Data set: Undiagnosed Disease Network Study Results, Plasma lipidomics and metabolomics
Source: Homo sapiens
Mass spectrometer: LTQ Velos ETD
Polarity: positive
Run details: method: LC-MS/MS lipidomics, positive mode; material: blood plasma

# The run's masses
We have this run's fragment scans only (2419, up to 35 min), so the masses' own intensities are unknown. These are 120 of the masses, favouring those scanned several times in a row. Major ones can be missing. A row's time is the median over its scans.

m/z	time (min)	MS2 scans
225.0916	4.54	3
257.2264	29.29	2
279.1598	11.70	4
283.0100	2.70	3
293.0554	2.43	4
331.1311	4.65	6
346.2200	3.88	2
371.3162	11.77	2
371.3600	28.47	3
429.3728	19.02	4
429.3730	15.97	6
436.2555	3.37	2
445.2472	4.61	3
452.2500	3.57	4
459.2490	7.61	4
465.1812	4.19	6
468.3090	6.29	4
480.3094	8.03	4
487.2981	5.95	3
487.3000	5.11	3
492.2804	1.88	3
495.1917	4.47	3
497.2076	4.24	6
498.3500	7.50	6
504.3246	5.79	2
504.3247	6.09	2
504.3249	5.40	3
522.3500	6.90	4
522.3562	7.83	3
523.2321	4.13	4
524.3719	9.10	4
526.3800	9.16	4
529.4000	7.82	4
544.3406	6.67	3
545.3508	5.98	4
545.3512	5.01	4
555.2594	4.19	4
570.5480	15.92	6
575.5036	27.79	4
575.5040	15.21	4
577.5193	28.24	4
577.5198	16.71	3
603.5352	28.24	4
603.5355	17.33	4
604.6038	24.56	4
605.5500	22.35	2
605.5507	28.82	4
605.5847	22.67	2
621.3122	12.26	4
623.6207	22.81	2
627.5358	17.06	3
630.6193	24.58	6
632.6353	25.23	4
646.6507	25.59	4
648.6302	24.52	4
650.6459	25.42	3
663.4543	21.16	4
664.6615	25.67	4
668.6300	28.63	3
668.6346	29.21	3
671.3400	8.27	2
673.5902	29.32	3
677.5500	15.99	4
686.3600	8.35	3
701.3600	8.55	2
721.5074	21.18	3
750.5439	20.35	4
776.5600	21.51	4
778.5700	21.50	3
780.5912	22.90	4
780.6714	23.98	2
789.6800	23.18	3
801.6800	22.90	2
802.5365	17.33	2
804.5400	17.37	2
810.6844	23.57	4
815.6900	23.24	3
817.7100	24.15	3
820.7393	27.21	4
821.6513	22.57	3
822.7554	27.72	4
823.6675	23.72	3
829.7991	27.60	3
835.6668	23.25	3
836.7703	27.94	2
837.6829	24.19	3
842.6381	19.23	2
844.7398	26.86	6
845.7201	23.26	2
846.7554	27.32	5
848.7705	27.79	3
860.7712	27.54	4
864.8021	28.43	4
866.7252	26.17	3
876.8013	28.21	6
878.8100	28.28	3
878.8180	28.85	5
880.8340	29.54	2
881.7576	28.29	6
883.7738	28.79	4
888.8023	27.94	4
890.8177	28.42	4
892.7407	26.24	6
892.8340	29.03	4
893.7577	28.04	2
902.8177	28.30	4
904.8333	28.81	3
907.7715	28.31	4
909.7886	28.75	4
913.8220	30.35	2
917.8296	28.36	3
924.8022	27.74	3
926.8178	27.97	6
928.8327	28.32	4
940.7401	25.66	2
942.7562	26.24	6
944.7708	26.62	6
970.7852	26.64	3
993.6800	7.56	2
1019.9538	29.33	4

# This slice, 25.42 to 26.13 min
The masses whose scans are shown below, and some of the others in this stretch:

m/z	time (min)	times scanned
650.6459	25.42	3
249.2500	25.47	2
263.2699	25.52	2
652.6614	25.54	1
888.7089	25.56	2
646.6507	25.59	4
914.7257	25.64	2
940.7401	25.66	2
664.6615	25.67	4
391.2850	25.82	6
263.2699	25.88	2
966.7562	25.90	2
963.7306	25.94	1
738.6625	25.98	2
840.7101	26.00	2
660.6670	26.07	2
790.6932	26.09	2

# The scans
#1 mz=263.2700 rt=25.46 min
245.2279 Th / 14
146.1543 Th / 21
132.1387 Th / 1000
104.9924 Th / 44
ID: Best ion formula, uncertain: C14H35N2O2+. (p = 0.74)

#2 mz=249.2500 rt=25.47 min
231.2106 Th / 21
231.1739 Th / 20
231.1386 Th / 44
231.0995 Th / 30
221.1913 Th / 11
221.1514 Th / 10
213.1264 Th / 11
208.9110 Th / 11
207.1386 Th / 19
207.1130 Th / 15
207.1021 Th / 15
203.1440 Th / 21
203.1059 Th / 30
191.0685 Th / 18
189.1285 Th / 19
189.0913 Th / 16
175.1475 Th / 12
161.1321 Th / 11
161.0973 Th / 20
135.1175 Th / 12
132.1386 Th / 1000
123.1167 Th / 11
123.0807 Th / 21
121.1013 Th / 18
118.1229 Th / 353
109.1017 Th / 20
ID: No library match. No formula scored well.

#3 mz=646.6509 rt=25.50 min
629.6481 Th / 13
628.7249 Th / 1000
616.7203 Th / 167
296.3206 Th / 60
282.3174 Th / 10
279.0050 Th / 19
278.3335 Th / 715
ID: Composition C43H84NO2+; not identified further. This scan alone may not settle the call. Much of the strong signal is not assigned to this ion.

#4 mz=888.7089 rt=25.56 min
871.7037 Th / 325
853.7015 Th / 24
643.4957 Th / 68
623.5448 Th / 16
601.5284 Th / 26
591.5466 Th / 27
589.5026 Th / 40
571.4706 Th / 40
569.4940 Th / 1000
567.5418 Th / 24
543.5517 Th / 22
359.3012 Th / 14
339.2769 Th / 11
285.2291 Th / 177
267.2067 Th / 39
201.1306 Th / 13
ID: Best ion formula, uncertain: C57H94NO6+. (p = 0.81)

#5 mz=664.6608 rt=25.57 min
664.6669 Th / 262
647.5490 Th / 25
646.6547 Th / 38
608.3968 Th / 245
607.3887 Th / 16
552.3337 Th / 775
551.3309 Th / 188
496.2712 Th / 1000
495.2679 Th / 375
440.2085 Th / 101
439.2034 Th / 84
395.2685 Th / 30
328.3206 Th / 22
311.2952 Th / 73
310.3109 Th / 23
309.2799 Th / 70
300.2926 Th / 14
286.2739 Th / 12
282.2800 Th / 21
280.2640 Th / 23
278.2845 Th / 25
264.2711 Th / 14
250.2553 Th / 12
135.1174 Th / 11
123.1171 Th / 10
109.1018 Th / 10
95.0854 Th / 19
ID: Assigned ions: 311.2952 C20H39O2+, 309.2799 C20H37O2+. Best ion formula, uncertain: C43H86NO3+. Much of the strong signal is not assigned to this ion.

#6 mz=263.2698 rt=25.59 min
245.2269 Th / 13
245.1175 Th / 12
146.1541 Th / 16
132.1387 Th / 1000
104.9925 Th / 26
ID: Best ion formula, uncertain: C14H35N2O2+. (p = 0.74)

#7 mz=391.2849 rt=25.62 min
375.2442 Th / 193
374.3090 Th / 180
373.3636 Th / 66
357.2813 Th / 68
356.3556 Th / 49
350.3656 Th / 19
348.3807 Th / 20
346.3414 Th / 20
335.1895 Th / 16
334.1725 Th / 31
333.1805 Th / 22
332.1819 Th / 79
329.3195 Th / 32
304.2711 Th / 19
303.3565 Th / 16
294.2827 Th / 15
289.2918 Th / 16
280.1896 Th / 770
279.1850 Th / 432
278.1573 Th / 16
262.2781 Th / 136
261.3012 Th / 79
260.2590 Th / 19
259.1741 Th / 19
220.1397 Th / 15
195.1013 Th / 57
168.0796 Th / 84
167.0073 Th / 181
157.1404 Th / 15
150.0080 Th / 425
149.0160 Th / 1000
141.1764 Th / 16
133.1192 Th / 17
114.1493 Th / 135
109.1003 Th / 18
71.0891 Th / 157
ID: Best ion formula, uncertain: C24H39O4+. Much of the strong signal is not assigned to this ion.

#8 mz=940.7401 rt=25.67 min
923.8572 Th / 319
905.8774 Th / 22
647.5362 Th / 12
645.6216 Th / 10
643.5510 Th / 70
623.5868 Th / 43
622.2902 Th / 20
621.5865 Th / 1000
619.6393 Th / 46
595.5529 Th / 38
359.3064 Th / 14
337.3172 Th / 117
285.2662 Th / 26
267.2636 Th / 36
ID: Best ion formula, uncertain: C61H98NO6+. (p = 0.73)

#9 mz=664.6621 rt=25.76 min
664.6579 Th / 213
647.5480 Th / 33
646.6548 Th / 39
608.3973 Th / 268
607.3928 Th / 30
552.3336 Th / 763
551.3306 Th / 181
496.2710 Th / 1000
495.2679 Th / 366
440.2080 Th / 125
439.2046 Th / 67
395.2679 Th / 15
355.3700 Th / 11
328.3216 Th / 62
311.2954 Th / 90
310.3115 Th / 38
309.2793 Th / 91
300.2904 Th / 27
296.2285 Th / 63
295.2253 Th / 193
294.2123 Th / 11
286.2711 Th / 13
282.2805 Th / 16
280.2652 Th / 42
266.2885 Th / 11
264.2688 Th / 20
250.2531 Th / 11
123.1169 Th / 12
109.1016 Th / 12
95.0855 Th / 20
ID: Best ion formula, uncertain: C43H86NO3+. Much of the strong signal is not assigned to this ion.

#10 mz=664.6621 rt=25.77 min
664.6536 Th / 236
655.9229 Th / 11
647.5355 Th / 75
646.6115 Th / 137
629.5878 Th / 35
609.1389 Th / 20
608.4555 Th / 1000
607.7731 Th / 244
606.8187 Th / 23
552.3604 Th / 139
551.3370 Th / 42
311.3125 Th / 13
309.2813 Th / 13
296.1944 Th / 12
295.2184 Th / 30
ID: Best ion formula, uncertain: C43H86NO3+. This scan alone may not settle the call. Much of the strong signal is not assigned to this ion.

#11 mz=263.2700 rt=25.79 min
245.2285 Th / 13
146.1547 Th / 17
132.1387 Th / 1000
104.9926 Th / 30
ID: Best ion formula, uncertain: C14H35N2O2+. (p = 0.74)

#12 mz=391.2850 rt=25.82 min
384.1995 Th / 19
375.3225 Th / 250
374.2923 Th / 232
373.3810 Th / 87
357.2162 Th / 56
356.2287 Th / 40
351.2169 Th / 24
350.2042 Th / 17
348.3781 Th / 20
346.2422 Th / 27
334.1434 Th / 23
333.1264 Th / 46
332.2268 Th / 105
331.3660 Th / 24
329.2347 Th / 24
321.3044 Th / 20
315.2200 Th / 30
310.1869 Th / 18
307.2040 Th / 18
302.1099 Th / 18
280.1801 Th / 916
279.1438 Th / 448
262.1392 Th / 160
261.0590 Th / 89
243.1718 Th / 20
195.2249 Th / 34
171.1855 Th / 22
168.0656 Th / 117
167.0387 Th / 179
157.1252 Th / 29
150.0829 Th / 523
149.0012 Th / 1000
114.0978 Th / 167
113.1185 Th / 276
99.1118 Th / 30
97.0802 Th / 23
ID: Composition C24H39O4+; not identified further. This scan alone may not settle the call. Much of the strong signal is not assigned to this ion.

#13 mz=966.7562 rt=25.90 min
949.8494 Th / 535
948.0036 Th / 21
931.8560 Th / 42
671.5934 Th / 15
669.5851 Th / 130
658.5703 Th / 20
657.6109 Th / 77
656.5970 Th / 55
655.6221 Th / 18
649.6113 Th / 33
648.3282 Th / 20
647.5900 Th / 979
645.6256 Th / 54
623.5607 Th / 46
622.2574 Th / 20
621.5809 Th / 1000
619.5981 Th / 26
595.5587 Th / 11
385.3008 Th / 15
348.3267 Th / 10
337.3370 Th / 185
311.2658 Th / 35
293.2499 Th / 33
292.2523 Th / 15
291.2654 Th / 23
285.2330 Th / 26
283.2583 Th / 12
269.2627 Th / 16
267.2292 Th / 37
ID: Peaks explained: 669.5851 C44H77O4+, 656.5970 C43H78NO3+, 623.5607 C39H75O5+, 621.5809 C40H77O4+. Best ion formula, uncertain: C63H100NO6+.

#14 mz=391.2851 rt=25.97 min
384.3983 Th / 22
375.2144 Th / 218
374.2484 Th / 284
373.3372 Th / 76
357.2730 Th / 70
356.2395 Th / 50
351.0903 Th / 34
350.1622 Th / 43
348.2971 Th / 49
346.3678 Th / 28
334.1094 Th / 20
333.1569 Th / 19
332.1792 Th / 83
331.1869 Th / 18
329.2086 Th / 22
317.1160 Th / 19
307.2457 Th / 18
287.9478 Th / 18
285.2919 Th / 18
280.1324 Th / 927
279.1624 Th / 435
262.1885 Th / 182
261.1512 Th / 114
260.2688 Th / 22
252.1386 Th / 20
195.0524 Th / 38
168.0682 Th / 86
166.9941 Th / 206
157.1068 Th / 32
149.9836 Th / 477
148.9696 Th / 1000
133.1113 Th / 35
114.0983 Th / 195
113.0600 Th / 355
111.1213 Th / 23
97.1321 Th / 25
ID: Composition C24H39O4+; not identified further. This scan alone may not settle the call. Much of the strong signal is not assigned to this ion.

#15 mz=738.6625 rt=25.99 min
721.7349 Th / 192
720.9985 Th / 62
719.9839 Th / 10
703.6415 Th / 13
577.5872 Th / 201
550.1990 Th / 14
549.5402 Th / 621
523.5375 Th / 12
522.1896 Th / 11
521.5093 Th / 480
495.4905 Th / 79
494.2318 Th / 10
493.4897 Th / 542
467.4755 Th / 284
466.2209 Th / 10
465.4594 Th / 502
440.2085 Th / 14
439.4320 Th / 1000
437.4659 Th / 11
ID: Composition C45H88NO6+; not identified further. This scan alone may not settle the call.

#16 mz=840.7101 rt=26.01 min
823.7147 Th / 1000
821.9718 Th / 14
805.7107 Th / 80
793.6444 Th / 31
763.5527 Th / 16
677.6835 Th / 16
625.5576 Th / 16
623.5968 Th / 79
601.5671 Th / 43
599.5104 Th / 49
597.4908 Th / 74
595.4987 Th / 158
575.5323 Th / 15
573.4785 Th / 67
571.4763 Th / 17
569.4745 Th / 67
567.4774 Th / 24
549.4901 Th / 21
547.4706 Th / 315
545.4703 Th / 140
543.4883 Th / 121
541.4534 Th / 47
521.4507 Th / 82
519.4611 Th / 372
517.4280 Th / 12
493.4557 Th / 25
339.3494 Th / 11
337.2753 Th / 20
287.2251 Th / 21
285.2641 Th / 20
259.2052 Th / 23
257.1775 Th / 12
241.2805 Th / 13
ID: Best ion formula, uncertain: C53H94NO6+.

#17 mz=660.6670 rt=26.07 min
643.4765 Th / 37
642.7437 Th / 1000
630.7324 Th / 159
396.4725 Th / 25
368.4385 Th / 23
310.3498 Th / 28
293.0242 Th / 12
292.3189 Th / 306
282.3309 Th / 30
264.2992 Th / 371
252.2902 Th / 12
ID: Composition C44H86NO2+; not identified further. This scan alone may not settle the call. Much of the strong signal is not assigned to this ion.

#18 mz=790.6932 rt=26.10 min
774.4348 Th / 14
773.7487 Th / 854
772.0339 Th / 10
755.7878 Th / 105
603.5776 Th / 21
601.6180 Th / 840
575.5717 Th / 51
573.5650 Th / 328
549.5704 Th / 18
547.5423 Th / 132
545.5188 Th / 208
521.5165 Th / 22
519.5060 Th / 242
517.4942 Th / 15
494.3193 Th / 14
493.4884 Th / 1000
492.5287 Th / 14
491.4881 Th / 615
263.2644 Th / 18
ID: Composition C49H92NO6+; not identified further. This scan alone may not settle the call.

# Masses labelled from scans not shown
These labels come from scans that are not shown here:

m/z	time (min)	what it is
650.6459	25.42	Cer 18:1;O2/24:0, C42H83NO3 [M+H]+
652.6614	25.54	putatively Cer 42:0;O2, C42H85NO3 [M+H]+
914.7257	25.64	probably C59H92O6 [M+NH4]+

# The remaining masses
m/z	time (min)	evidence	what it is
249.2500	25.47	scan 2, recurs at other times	unknown (perhaps background, or a peak's tail)
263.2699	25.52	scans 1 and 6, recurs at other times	tentatively C14H35N2O2+ (perhaps background, or a peak's tail)
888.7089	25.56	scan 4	tentatively C57H94NO6+
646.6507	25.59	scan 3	probably C43H84NO2+ (the spectrum may be mixed)
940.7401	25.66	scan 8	tentatively C61H98NO6+
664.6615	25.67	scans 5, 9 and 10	tentatively C43H86NO3+ (the spectrum may be mixed)
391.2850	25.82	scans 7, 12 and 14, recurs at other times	tentatively C24H39O4+ (the spectrum may be mixed) (perhaps background, or a peak's tail)
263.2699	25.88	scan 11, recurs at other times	tentatively C14H35N2O2+ (perhaps background, or a peak's tail)
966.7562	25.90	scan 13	tentatively C63H100NO6+
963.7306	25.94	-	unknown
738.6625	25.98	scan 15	probably C45H88NO6+
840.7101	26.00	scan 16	tentatively C53H94NO6+
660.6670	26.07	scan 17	probably C44H86NO2+ (the spectrum may be mixed)
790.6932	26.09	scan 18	probably C49H92NO6+